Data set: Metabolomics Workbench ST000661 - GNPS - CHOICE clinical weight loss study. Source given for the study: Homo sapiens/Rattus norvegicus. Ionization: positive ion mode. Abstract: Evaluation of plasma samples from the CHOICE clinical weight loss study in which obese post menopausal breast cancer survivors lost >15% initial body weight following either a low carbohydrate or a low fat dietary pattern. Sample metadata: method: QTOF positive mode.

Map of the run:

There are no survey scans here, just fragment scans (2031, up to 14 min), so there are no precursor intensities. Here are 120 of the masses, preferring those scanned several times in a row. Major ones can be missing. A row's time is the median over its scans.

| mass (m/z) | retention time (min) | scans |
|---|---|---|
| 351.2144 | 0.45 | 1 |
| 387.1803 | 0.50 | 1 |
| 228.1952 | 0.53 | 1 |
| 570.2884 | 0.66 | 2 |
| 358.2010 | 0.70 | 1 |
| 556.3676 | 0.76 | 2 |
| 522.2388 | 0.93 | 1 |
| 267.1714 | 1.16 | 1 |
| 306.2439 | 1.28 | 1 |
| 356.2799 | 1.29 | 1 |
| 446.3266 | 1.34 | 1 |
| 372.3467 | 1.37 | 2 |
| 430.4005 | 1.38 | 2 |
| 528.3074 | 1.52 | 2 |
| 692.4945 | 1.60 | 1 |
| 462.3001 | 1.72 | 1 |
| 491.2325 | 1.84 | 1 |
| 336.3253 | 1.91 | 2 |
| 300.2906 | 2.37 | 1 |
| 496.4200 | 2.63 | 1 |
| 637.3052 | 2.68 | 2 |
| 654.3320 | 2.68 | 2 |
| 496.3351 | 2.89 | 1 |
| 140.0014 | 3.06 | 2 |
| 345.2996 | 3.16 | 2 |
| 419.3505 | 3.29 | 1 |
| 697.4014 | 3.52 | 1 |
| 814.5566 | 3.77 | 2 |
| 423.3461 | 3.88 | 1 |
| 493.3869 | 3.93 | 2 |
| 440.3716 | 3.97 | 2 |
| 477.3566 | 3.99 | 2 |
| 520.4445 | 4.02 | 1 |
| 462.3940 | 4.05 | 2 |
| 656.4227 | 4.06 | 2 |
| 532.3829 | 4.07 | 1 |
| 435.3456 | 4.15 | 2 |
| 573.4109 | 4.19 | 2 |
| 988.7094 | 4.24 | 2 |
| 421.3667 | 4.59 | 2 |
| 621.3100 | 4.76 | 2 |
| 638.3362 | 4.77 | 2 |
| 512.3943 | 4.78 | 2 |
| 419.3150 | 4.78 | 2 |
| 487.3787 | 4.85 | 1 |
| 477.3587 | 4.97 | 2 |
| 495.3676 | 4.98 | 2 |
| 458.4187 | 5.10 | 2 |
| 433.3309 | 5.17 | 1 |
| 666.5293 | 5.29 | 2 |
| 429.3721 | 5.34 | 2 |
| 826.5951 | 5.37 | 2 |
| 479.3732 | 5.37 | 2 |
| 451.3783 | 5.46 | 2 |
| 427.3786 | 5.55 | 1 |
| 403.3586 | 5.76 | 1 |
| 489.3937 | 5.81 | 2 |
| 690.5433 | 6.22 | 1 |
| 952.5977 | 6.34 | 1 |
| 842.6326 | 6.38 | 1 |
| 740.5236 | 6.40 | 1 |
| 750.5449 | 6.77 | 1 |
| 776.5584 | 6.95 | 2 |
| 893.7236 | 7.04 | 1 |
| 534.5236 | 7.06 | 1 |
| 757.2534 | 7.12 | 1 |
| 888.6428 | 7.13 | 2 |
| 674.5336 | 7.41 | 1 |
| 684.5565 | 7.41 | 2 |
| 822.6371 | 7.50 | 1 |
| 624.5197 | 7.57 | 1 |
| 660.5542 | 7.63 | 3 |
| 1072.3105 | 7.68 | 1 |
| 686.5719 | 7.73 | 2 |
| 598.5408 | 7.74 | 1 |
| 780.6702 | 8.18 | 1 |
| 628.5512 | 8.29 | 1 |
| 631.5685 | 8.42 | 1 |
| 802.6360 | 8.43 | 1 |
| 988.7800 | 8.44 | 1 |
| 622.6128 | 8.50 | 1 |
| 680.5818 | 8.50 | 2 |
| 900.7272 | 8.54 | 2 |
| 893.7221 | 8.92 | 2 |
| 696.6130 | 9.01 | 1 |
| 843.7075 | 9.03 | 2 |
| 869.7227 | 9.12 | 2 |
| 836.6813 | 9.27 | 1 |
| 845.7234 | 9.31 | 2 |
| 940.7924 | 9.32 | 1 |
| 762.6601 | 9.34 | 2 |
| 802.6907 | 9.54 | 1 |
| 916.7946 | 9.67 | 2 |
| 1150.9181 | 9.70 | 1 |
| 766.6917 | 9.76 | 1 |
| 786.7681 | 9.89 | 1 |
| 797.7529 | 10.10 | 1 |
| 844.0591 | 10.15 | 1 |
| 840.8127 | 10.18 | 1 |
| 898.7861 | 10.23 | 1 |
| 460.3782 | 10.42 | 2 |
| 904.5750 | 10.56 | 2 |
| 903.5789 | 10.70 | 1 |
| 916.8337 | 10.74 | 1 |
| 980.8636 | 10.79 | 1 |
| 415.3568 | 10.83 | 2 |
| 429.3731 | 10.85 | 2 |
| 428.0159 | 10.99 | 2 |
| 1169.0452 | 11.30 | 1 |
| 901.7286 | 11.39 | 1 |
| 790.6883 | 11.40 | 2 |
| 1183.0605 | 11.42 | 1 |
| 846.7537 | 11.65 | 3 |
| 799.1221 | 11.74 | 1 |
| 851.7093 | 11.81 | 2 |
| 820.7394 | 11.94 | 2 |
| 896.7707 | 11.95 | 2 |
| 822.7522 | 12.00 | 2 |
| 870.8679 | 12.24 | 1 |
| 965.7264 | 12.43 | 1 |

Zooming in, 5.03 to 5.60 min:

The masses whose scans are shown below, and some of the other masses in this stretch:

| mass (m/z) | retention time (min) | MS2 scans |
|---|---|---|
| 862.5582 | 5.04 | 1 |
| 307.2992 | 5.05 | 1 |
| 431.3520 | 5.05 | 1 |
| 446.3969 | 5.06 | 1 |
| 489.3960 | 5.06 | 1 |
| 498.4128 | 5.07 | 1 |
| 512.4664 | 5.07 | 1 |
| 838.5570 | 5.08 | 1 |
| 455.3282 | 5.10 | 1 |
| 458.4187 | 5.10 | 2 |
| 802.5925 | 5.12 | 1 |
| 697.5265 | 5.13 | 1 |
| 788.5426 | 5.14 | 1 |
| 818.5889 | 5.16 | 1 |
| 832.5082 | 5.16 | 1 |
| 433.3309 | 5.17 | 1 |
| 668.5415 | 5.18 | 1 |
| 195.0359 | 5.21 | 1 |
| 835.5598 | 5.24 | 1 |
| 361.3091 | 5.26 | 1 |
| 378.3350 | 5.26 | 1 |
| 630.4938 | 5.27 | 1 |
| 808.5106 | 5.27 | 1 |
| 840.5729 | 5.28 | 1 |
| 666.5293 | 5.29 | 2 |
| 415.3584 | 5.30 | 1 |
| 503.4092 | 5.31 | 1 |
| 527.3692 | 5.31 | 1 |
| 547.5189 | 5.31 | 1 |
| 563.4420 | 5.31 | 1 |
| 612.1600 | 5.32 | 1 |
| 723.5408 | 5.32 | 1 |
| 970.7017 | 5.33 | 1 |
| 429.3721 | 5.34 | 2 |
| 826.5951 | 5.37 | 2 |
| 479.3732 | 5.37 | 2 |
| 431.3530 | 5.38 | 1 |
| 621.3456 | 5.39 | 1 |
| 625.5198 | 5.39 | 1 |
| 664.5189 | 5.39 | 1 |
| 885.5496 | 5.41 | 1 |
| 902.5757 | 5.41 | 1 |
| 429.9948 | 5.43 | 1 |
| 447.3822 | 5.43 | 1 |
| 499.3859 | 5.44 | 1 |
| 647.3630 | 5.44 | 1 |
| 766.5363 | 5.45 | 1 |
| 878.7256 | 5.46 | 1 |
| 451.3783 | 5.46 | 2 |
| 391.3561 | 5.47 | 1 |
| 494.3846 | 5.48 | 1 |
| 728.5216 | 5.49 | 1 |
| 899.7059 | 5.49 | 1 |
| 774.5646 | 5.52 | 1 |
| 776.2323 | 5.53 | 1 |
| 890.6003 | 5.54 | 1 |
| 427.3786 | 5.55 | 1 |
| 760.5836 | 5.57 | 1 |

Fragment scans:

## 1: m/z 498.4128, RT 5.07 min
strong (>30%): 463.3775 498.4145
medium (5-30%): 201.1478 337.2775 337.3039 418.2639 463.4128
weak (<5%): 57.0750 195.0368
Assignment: Losses from the precursor: H2O + NH3 to 463.3775. Candidate ion formulas, none certain: C29H56NO5+, score 0.16. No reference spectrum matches.

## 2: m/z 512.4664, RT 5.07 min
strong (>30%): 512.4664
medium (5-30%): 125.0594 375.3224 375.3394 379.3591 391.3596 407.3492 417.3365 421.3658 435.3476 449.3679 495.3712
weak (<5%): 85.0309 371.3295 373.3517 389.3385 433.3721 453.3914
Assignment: Tentative composition C31H62NO4+. This scan alone may not settle the call.

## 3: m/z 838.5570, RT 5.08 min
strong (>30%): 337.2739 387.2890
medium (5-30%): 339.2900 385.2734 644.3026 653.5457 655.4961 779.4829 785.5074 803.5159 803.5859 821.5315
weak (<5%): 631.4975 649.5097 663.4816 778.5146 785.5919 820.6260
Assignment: The ion is C46H81NO10P+. Confidence 0.98.
Peak assignments:
  821.5315 = C46H78O10P+ (loss of NH3)
  779.4829 = C43H72O10P+ (loss of C3H9N)
  655.4961 = C41H67O6+ (loss of C5H14NO4P)
  387.2890 = C25H39O3+
  339.2900 = C21H39O3+
  337.2739 = C21H37O3+

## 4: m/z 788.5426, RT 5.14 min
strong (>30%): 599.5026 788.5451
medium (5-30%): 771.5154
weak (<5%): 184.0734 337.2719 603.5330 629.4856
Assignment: PG 36:4, C42H75O10P, [M+NH4]+; phosphatidylglycerol (or its isomer BMP) by its class-specific fragments.
Peak assignments:
  788.5451 = C42H79NO10P+ precursor
  771.5154 = C42H76O10P+ (loss of NH3)
  603.5330 = C39H71O4+ (loss of C3H8NO6P)
  599.5026 = C39H67O4+

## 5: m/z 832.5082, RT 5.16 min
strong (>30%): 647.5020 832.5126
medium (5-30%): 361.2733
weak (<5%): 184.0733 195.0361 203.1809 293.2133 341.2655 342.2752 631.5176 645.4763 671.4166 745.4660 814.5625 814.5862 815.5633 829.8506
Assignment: Lipid: PS 40:8 (C46H74NO10P, [M+H]+). Sum composition; the individual chains are not resolved.
Peak assignments:
  832.5126 = C46H75NO10P+ precursor
  361.2733 = C23H37O3+

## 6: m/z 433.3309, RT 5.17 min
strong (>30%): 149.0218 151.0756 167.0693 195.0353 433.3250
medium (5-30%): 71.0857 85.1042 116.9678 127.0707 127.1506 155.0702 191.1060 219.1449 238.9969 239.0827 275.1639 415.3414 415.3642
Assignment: The ion is C27H45O4+. This scan alone may not settle the call.

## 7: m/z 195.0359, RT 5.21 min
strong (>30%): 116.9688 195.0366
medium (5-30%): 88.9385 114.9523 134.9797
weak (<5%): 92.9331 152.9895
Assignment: Likely inorganic or metal-containing ion. Confidence 0.80.

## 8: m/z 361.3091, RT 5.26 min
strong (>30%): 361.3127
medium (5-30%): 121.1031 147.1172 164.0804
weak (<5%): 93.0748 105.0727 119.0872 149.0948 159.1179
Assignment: Tentative composition C24H41O2+. This scan alone may not settle the call.

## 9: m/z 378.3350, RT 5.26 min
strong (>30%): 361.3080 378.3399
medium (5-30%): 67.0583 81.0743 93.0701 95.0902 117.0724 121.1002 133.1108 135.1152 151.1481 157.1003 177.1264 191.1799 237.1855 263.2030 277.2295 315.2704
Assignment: Tentative composition C24H44NO2+. This scan alone may not settle the call.

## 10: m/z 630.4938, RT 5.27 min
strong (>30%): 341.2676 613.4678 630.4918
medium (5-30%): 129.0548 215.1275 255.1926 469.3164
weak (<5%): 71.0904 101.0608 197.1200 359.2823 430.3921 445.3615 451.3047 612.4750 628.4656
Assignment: Losses from the precursor: NH3 to 613.4678. By mass alone: 129.0548 C6H9O3+. No confident formula. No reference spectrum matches.

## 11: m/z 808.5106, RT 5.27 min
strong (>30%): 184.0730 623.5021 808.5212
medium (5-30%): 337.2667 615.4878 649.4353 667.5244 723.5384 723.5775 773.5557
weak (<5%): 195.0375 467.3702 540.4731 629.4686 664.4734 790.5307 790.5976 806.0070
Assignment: [M+H]+ of PS 38:6, C44H74NO10P (rule-based lipid annotation). Sum composition; the individual chains are not resolved.
Peak assignments:
  808.5212 = C44H75NO10P+ precursor
  667.5244 = C43H72O3P+ (loss of CH3NO7)
  664.4734 = C38H67NO6P+ (loss of C6H8O4)
  629.4686 = C39H66O4P+ (loss of C5H9NO6)
  615.4878 = C39H68O3P+ (loss of C5H7NO7)

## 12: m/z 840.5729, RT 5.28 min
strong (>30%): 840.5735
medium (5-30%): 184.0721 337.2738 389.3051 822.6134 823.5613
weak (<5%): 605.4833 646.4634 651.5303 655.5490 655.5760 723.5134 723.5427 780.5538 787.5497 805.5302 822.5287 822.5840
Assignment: The ion is C46H83NO10P+. Confidence 0.95.
Peak assignments:
  840.5735 = C46H83NO10P+ precursor
  787.5497 = C43H80O10P+ (loss of C3H3N)
  780.5538 = C44H79NO8P+ (loss of C2H4O2)
  723.5134 = C45H72O5P+
  655.5490 = C39H75O7+ (loss of C7H8NO3P)
  389.3051 = C25H41O3+
  337.2738 = C21H37O3+

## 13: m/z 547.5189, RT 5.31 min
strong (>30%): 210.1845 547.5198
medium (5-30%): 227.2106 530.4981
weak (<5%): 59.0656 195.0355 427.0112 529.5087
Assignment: Candidate ion formulas, none certain: C35H67N2O2+, score 0.86. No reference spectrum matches.

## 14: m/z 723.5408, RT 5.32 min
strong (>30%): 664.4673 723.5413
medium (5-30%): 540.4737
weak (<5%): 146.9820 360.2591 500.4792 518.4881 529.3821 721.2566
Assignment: Tentatively the lipid SM 34:2;O2 (C39H77N2O6P, [M+Na]+). Confidence 0.55.
Peak assignments:
  723.5413 = C39H77N2NaO6P+ precursor
  664.4673 = C36H68NNaO6P+ (loss of C3H9N)
  540.4737 = C34H63NNaO2+ (loss of C5H14NO4P)
  500.4792 = C32H63NNaO+

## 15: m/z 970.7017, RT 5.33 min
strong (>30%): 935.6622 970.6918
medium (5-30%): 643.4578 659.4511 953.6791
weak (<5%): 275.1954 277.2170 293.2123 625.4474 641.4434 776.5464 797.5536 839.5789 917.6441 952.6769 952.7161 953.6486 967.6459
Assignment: Losses from the precursor: NH3 to 953.6791, H2O + NH3 to 935.6622. No confident formula. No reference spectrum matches.

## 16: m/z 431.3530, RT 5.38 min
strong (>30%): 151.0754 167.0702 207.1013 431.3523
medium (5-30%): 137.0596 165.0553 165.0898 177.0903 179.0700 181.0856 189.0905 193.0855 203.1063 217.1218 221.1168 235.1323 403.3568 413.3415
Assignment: The ion is C28H47O3+. Confidence 0.99.
Peak assignments:
  431.3523 = C28H47O3+ precursor
  413.3415 = C28H45O2+ (loss of H2O)
  403.3568 = C27H47O2+ (loss of CO)
  235.1323 = C14H19O3+ (loss of C14H28)
  221.1168 = C13H17O3+
  217.1218 = C14H17O2+
  207.1013 = C12H15O3+
  203.1063 = C13H15O2+
  193.0855 = C11H13O3+
  189.0905 = C12H13O2+
  181.0856 = C10H13O3+
  179.0700 = C10H11O3+
  177.0903 = C11H13O2+
  167.0702 = C9H11O3+
  165.0553 = C9H9O3+
  151.0754 = C9H11O2+
  137.0596 = C8H9O2+

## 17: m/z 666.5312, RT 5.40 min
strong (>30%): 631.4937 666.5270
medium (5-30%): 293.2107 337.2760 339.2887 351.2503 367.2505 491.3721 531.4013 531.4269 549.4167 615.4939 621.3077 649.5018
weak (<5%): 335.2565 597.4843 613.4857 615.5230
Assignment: Tentative composition C39H72NO7+.
Peak assignments:
  666.5270 = C39H72NO7+ precursor
  649.5018 = C39H69O7+ (loss of NH3)
  631.4937 = C39H67O6+ (loss of H2O + NH3)
  549.4167 = C33H57O6+ (loss of C6H15NO)
  531.4269 = C30H59O7+ (loss of C9H13N)
  491.3721 = C30H51O5+ (loss of C9H21NO2)
  339.2887 = C21H39O3+
  293.2107 = C18H29O3+

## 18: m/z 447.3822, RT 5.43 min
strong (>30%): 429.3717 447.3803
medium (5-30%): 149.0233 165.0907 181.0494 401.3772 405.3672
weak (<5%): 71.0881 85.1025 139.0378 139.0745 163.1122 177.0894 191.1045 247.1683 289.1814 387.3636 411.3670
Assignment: Losses from the precursor: H2O to 429.3717, CH2O2 to 401.3772. Candidate ion formulas, none certain: C29H51O3+, score 0.93. If right, neutral C29H50O3, [M+H]+. Assuming C29H51O3+: peaks explained: 429.3717 C29H49O2+, 401.3772 C28H49O+, 387.3636 C27H47O+, 247.1683 C16H23O2+, 165.0907 C10H13O2+, 163.1122 C11H15O+. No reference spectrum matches.

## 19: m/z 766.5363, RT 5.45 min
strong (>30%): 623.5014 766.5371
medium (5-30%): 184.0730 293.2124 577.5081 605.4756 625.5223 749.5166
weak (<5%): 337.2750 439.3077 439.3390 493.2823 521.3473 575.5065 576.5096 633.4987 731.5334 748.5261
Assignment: Tentative composition C43H77NO8P+. This scan alone may not settle the call. Confidence 0.80.
Peak assignments:
  766.5371 = C43H77NO8P+ precursor
  749.5166 = C43H74O8P+ (loss of NH3)
  748.5261 = C43H75NO7P+ (loss of H2O)
  625.5223 = C41H69O4+ (loss of C2H8NO4P)
  577.5081 = C36H67NO4+•
  576.5096 = C33H71NO4P+ (loss of C10H6O4)
  337.2750 = C21H37O3+
  293.2124 = C18H29O3+
  184.0730 = C5H15NO4P+

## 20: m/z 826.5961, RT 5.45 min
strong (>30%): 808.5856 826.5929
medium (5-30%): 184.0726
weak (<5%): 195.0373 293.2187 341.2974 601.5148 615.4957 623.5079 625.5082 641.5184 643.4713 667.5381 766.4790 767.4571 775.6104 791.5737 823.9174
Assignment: Tentatively the lipid PC 38:4;O (C46H84NO9P, [M+H]+). This scan alone may not settle the call. Confidence 0.66.
Peak assignments:
  826.5929 = C46H85NO9P+ precursor
  808.5856 = C46H83NO8P+ (loss of H2O)
  643.4713 = C36H68O7P+ (loss of C10H17NO2)
  184.0726 = C5H15NO4P+

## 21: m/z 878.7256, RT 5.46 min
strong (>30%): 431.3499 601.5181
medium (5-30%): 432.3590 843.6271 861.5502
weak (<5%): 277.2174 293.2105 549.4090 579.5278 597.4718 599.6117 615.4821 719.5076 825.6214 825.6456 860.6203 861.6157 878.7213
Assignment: Tentative composition C56H96NO6+. This ion alone may not settle the call. Confidence 0.89.
Peak assignments:
  878.7213 = C56H96NO6+ precursor
  601.5181 = C39H69O4+

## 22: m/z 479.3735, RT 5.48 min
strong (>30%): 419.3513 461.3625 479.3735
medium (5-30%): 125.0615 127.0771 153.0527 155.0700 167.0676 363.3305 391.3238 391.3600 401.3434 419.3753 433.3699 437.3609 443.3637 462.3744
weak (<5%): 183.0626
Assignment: Ion C29H51O5+, likely [M+H]+ of C29H50O5; structure open. Confidence 0.80.
Peak assignments:
  479.3735 = C29H51O5+ precursor
  461.3625 = C29H49O4+ (loss of H2O)
  437.3609 = C27H49O4+ (loss of C2H2O)
  433.3699 = C28H49O3+ (loss of CH2O2)
  419.3513 = C27H47O3+ (loss of C2H4O2)
  401.3434 = C27H45O2+ (loss of C2H6O3)
  155.0700 = C8H11O3+

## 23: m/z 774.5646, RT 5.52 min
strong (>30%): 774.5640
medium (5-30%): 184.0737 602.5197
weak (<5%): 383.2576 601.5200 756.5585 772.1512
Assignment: Tentative composition C42H81NO9P+. This ion alone may not settle the call. Confidence 0.59.
Peak assignments:
  774.5640 = C42H81NO9P+ precursor
  756.5585 = C42H79NO8P+ (loss of H2O)
  601.5200 = C39H69O4+
  184.0737 = C5H15NO4P+

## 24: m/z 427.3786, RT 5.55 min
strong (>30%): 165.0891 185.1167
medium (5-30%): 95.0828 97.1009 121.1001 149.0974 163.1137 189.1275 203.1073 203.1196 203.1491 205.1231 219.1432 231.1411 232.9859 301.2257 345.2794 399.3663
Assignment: Tentative composition C26H51O4+.

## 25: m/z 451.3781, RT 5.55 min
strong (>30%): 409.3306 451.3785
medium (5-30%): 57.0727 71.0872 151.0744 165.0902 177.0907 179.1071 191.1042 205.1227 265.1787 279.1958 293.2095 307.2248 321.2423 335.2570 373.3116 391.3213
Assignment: Tentative composition C28H51O4+. This scan alone may not settle the call. Confidence 0.78.
Peak assignments:
  451.3785 = C28H51O4+ precursor
  409.3306 = C25H45O4+ (loss of C3H6)
  391.3213 = C25H43O3+ (loss of C3H8O)
  373.3116 = C25H41O2+
  335.2570 = C21H35O3+ (loss of C7H16O)
  321.2423 = C20H33O3+ (loss of C8H18O)
  279.1958 = C17H27O3+ (loss of C11H24O)
  265.1787 = C16H25O3+ (loss of C12H26O)
  205.1227 = C13H17O2+
  179.1071 = C11H15O2+
  177.0907 = C11H13O2+

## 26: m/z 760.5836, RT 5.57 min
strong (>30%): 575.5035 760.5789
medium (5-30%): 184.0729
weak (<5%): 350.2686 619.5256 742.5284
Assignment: Tentative composition C42H83NO8P+. Confidence 0.78.
Peak assignments:
  760.5789 = C42H83NO8P+ precursor
  575.5035 = C37H67O4+
  184.0729 = C5H15NO4P+

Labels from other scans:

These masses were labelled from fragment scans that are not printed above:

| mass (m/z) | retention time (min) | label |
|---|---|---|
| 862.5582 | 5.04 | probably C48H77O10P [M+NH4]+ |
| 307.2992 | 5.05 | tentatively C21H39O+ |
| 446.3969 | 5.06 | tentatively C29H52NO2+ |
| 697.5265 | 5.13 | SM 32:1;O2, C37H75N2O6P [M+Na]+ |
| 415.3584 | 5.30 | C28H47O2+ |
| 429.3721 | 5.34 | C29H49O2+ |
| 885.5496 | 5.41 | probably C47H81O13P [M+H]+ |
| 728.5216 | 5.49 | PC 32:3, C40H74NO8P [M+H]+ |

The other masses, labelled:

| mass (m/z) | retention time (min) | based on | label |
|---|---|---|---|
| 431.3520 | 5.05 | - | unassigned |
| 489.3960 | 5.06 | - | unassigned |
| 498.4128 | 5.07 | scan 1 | unassigned |
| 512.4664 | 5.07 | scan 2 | tentatively C31H62NO4+ |
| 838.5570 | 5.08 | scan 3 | C46H81NO10P+ |
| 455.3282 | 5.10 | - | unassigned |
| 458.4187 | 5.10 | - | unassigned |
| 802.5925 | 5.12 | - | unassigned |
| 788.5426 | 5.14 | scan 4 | PG 36:4 or its isomer BMP, C42H75O10P [M+NH4]+ |
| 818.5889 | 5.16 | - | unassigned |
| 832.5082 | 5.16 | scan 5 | PS 40:8, C46H74NO10P [M+H]+ |
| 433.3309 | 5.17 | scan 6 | probably C27H45O4+ |
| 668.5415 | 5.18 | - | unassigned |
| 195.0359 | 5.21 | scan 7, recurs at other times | probably an inorganic or metal-containing ion (perhaps background, or a peak's tail) |
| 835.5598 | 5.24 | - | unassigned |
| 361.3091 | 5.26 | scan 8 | tentatively C24H41O2+ |
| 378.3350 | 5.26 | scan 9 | tentatively C24H44NO2+ |
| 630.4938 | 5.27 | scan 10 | unassigned |
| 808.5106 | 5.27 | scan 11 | PS 38:6, C44H74NO10P [M+H]+ |
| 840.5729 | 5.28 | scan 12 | C46H83NO10P+ |
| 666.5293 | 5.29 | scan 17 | tentatively C39H72NO7+ |
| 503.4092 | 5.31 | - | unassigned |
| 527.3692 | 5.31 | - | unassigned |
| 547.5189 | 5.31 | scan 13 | unassigned |
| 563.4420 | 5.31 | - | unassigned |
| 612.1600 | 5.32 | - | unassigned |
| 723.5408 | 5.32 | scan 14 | tentatively SM 34:2;O2, C39H77N2O6P [M+Na]+ |
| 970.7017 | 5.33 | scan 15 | unassigned |
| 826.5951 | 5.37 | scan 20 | tentatively PC 38:4;O, C46H84NO9P [M+H]+ |
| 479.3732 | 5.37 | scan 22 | probably C29H50O5 [M+H]+ |
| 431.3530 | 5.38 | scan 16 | C28H47O3+ |
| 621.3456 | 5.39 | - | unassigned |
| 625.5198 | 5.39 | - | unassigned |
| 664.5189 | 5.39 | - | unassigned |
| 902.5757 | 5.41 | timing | probably [M+NH4]+ of the molecule that gives 885.5496 (C47H81O13P) |
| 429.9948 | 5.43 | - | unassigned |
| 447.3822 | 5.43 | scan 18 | unassigned |
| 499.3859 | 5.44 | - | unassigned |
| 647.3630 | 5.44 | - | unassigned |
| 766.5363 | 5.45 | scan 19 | tentatively C43H77NO8P+ |
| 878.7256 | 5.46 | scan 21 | tentatively C56H96NO6+ |
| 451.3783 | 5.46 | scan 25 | tentatively C28H51O4+ |
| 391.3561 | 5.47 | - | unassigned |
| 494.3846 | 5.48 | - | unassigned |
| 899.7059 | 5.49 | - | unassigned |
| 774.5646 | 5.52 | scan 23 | tentatively C42H81NO9P+ |
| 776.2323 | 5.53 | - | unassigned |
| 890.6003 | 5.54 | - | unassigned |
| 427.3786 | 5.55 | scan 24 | tentatively C26H51O4+ |
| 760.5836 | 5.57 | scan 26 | tentatively C42H83NO8P+ |

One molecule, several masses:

- At 5.41 min, 2 masses probably come from one molecule, C47H81O13P: 885.5496 [M+H]+ and 902.5757 [M+NH4]+.